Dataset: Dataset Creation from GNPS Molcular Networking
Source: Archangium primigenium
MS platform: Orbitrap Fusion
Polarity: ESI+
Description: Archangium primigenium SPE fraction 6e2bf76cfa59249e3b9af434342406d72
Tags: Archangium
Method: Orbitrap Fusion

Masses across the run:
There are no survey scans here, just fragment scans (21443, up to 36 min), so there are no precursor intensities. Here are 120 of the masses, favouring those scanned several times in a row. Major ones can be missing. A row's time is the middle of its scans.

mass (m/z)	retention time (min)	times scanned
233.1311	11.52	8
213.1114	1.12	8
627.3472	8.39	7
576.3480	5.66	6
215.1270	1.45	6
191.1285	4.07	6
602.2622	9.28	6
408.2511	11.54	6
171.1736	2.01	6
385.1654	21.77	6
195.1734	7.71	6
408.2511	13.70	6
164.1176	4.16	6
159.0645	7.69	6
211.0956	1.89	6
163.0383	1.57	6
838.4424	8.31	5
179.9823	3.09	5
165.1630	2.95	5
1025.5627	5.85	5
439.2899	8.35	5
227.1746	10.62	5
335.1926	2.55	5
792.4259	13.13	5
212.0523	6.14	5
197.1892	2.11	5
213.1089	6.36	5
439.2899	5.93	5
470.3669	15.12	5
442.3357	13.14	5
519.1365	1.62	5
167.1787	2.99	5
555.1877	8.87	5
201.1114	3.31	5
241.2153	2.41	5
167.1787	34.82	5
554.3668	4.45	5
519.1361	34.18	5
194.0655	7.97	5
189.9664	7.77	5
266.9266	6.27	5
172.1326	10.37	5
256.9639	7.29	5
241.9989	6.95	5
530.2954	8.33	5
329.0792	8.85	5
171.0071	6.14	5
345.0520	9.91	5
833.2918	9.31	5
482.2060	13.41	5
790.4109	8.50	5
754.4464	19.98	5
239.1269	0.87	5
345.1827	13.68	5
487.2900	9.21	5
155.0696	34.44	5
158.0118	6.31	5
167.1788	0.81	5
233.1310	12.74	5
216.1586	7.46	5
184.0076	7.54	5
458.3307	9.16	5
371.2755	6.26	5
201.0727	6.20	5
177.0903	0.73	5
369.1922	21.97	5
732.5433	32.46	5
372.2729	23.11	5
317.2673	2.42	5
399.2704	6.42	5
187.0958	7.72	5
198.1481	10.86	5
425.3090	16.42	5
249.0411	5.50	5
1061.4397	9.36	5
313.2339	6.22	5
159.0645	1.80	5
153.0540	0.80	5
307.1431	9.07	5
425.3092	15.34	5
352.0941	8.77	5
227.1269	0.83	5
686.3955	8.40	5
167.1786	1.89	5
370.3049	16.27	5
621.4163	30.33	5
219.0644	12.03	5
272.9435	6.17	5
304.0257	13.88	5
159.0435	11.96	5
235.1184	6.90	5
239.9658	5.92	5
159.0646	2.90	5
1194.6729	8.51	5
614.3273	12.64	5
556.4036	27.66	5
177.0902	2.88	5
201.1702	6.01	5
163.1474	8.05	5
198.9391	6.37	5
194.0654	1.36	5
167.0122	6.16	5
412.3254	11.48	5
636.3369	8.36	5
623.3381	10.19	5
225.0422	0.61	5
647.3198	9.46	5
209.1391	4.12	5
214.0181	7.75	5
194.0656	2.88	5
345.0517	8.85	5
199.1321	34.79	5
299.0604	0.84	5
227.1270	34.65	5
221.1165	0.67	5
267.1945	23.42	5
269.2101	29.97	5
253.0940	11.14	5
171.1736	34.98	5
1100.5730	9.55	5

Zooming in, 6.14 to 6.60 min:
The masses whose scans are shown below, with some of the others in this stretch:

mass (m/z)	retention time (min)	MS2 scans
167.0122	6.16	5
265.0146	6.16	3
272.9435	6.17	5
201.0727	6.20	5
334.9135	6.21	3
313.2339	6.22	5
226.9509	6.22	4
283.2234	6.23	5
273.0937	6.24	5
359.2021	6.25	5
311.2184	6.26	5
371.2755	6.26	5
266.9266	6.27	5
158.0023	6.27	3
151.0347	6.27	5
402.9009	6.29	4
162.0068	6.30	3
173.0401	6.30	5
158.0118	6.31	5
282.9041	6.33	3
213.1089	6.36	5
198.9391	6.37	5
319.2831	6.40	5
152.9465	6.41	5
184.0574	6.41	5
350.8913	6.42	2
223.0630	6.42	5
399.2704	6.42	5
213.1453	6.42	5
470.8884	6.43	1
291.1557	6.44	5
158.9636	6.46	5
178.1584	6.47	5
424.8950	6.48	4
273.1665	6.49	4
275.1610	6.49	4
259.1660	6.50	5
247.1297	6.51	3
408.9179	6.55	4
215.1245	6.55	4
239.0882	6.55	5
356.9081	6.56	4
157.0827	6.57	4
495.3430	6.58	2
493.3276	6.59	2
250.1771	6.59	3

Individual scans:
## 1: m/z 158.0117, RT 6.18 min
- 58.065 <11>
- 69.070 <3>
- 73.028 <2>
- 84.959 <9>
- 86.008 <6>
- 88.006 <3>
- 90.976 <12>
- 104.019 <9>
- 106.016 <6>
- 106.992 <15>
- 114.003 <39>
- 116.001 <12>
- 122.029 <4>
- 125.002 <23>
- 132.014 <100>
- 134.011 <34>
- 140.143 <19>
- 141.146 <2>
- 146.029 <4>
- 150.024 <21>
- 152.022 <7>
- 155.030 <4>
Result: Mass differences fit C2H2O to 116.001.

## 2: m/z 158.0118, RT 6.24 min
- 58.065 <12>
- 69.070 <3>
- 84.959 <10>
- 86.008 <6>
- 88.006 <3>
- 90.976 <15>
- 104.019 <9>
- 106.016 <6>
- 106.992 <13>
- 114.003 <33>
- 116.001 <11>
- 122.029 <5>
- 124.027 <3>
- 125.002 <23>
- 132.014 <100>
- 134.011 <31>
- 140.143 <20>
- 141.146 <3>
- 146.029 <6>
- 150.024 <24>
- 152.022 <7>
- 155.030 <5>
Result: Mass differences fit C2H2O to 116.001.

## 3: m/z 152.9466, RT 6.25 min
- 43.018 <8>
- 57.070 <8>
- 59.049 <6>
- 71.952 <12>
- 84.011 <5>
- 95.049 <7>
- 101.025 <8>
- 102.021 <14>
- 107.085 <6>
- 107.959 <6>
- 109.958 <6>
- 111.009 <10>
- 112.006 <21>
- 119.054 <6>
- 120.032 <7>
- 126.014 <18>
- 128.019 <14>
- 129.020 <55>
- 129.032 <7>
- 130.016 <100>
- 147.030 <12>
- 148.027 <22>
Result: Unknown.

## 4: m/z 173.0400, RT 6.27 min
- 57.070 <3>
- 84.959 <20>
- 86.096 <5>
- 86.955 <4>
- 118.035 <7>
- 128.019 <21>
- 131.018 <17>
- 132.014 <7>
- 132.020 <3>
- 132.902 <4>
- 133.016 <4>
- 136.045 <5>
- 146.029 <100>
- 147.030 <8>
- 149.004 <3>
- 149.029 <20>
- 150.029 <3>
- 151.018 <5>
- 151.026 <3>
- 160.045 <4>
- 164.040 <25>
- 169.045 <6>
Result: Reads as magnesium adduct ion (MgC4H9N2O4+).

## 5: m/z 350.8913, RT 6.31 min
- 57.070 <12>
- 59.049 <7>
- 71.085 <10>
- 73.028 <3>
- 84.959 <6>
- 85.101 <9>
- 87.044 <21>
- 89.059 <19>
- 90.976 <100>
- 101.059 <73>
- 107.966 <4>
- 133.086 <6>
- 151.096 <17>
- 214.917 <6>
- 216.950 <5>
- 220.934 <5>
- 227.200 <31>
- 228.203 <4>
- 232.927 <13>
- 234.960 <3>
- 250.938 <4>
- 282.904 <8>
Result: Low-mass fragments fit 133.086 C6H13O3+, 101.059 C5H9O2+, 89.059 C4H9O2+, 87.044 C4H7O2+, 85.101 C6H13+, 71.085 C5H11+, 59.049 C3H7O+, 57.070 C4H9+.

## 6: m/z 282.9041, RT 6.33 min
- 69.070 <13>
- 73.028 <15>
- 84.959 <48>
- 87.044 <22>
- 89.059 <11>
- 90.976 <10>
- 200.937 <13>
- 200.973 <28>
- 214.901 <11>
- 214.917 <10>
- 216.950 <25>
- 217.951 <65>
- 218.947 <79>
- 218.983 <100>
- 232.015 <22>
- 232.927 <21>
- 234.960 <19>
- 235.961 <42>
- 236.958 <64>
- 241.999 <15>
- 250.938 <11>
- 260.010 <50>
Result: Reads as inorganic or metal-containing ion.

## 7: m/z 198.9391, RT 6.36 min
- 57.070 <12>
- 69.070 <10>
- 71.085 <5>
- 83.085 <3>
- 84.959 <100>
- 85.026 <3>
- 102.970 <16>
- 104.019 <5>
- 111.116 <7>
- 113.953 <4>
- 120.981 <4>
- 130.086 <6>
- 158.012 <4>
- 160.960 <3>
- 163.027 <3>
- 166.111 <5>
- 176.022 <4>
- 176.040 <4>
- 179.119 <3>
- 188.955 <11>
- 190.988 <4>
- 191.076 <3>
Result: Reads as calcium adduct ion (CaCH3O9+).

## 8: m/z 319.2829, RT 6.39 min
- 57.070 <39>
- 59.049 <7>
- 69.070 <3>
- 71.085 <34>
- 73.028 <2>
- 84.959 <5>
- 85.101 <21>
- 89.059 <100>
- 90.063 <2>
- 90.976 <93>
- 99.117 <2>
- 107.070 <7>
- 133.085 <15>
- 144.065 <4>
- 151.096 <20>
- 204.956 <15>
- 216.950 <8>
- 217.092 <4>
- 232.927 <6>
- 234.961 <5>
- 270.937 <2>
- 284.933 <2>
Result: Likely Triethylene Glycol Monododecyl Ether, CCCCCCCCCCCCOCCOCCOCCO or a close isomer (C18H38O4, [M+H]+). Likely class: Organooxygen compounds.
Peak assignments: 57.070 = C4H9+; 59.049 = C3H7O+; 71.085 = C5H11+; 85.101 = C6H13+; 107.070 = C4H11O3+; 151.096 = C6H15O4+
Possible structures for C18H38O4 [M+H]+ (probability): Triethylene Glycol Monododecyl Ether, CCCCCCCCCCCCOCCOCCOCCO (10%); something else (90%)

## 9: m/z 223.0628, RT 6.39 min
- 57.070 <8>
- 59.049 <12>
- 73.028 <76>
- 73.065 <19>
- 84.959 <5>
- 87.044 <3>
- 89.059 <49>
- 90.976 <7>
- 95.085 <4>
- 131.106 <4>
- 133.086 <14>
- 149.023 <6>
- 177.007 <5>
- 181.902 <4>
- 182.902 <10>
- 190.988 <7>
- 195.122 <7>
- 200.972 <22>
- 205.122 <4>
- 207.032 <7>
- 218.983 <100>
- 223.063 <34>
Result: Low-mass fragments fit 133.086 C6H13O3+, 89.059 C4H9O2+, 73.065 C4H9O+, 73.028 C3H5O2+, 59.049 C3H7O+, 57.070 C4H9+.

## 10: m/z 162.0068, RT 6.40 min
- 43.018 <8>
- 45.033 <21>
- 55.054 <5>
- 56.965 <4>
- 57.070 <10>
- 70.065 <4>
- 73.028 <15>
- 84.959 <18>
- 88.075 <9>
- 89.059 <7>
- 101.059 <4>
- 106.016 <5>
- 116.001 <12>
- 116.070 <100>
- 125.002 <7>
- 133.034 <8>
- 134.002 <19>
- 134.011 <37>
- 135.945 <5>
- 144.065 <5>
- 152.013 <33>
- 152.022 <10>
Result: Mass differences fit CO to 134.011, CH2O2 to 116.001. Low-mass fragments fit 73.028 C3H5O2+, 45.033 C2H5O+, 43.018 C2H3O+.

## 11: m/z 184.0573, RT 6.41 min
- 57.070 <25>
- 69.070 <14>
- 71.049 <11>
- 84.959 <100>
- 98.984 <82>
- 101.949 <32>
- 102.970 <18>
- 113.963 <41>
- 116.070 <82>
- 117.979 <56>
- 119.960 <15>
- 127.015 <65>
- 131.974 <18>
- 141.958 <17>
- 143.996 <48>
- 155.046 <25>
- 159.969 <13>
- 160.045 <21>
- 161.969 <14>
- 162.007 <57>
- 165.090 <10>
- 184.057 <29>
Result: Best ion formula, uncertain: C6H11NNaO4+. Much of the strong signal is not assigned to this ion.

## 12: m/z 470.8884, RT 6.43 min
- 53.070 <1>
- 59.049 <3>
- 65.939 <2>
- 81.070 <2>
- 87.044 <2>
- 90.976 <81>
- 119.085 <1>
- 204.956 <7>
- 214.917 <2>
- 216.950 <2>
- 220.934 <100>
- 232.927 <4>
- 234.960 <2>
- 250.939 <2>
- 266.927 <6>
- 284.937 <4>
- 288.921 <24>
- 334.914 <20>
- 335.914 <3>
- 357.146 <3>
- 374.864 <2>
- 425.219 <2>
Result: Reads as inorganic or metal-containing ion.

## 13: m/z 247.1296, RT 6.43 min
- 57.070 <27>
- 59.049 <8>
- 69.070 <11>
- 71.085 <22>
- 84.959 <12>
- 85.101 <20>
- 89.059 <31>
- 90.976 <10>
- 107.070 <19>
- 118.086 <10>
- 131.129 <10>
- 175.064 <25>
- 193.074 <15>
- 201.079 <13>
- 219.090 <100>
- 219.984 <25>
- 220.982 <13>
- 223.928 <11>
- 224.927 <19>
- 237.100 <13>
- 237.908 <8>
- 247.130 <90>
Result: Low-mass fragments fit 131.129 C5H15N4+, 118.086 C5H12NO2+, 107.070 C4H11O3+, 89.059 C4H9O2+, 85.101 C6H13+, 71.085 C5H11+, 69.070 C5H9+, 59.049 C3H7O+, 57.070 C4H9+.

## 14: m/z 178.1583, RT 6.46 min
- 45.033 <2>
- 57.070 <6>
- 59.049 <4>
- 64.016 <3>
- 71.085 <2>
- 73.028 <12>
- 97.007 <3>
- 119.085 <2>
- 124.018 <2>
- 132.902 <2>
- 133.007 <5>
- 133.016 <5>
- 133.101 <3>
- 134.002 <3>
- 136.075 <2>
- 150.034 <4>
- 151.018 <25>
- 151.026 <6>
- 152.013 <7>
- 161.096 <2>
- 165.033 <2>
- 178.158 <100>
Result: Best ion formula, uncertain: C12H20N+. A better scan would help confirm this.

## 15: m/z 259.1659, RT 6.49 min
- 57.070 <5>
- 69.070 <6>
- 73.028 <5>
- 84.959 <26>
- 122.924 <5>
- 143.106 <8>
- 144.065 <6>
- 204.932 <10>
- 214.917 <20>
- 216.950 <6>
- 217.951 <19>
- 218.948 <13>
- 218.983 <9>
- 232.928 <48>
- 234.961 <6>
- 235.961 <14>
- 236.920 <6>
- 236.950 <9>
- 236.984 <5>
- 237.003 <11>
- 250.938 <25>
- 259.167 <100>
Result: Low-mass fragments fit 144.065 C6H10NO3+, 143.106 C8H15O2+, 73.028 C3H5O2+, 69.070 C5H9+, 57.070 C4H9+.

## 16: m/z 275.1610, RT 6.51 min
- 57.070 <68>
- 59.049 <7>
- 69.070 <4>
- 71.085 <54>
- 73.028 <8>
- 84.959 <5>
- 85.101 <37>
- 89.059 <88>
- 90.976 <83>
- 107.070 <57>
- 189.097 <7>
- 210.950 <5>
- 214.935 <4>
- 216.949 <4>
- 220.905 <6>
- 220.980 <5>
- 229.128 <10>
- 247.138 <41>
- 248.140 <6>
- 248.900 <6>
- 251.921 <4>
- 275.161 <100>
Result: C15H24NaO3+; most likely C15H24O3 as [M+Na]+. No structure assigned. This ion alone may not settle the call.
Peak assignments: 57.070 = C4H9+; 59.049 = C3H7O+; 69.070 = C5H9+; 71.085 = C5H11+; 73.028 = C3H5O2+; 85.101 = C6H13+; 107.070 = C4H11O3+; 275.161 = C15H24NaO3+ (precursor)

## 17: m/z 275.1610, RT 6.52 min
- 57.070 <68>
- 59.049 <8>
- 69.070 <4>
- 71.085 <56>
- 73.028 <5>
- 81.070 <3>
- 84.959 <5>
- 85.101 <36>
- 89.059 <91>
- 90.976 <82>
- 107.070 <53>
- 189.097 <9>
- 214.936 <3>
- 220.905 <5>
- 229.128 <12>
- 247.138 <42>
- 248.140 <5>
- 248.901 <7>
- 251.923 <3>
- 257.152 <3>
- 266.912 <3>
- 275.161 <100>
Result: C15H24NaO3+; most likely C15H24O3 as [M+Na]+. No structure assigned. This ion alone may not settle the call.
Peak assignments: 57.070 = C4H9+; 59.049 = C3H7O+; 69.070 = C5H9+; 71.085 = C5H11+; 73.028 = C3H5O2+; 85.101 = C6H13+; 107.070 = C4H11O3+; 275.161 = C15H24NaO3+ (precursor)

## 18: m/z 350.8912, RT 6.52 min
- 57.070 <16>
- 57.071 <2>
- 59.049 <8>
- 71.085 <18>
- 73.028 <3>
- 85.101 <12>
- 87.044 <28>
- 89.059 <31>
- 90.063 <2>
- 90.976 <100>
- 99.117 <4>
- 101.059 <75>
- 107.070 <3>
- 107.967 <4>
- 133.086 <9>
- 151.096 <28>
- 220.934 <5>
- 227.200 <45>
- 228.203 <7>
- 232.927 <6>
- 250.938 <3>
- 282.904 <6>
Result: Low-mass fragments fit 133.086 C6H13O3+, 101.059 C5H9O2+, 89.059 C4H9O2+, 87.044 C4H7O2+, 85.101 C6H13+, 71.085 C5H11+, 59.049 C3H7O+, 57.070 C4H9+.

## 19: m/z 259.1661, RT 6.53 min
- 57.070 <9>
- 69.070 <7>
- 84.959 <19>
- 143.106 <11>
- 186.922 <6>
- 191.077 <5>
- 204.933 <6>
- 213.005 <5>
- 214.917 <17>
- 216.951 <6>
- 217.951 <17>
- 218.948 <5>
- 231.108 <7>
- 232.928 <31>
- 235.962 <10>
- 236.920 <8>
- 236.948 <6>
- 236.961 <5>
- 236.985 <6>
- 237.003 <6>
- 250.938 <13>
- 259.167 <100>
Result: Composition C15H24NaO2+; not identified further. This ion alone may not settle the call.

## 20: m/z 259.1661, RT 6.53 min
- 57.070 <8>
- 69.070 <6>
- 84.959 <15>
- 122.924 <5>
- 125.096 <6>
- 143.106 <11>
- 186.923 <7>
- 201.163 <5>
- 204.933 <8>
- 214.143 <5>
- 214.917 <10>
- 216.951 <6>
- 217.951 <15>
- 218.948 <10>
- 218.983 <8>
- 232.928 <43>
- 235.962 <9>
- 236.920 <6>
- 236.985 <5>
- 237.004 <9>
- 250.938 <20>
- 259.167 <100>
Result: Composition C15H24NaO2+; not identified further. This ion alone may not settle the call.

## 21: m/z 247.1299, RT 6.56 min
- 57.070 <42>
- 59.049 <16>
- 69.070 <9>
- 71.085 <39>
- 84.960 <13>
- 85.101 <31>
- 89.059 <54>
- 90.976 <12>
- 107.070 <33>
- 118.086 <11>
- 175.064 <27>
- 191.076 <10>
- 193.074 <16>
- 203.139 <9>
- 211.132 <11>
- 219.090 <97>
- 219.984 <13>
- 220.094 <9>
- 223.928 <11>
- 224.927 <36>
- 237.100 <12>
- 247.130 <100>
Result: Low-mass fragments fit 118.086 C5H12NO2+, 107.070 C4H11O3+, 89.059 C4H9O2+, 85.101 C6H13+, 71.085 C5H11+, 69.070 C5H9+, 59.049 C3H7O+, 57.070 C4H9+.

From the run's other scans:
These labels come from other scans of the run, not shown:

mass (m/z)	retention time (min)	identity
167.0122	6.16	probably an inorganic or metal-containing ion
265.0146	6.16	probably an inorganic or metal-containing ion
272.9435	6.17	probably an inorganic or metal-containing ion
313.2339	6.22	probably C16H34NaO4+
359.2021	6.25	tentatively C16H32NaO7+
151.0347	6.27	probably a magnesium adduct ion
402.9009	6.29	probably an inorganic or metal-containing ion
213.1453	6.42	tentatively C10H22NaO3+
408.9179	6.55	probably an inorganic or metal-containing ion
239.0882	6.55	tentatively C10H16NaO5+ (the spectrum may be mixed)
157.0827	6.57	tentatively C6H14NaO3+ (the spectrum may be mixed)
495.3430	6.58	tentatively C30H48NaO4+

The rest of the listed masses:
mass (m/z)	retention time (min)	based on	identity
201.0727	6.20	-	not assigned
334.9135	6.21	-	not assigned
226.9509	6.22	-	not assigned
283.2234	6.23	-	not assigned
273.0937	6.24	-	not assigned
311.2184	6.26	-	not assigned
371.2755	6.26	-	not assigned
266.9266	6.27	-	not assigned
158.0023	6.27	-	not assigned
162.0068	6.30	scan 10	not assigned
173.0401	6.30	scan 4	probably a magnesium adduct ion
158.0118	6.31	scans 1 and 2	not assigned
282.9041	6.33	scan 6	probably an inorganic or metal-containing ion
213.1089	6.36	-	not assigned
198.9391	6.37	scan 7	probably a calcium adduct ion
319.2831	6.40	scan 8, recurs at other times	likely Triethylene Glycol Monododecyl Ether or an isomer, C18H38O4 [M+H]+, usually a lab contaminant (perhaps background, or a peak's tail)
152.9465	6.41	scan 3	not assigned
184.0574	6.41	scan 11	tentatively C6H11NNaO4+ (the spectrum may be mixed)
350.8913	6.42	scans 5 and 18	not assigned
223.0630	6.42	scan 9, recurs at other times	not assigned (perhaps background, or a peak's tail)
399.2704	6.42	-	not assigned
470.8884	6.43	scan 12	probably an inorganic or metal-containing ion
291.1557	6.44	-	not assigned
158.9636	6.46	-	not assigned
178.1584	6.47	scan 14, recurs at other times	tentatively C12H20N+ (perhaps background, or a peak's tail)
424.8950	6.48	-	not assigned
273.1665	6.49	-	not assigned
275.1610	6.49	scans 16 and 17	probably C15H24O3 [M+Na]+
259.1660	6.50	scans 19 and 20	probably C15H24NaO2+
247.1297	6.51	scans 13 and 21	not assigned
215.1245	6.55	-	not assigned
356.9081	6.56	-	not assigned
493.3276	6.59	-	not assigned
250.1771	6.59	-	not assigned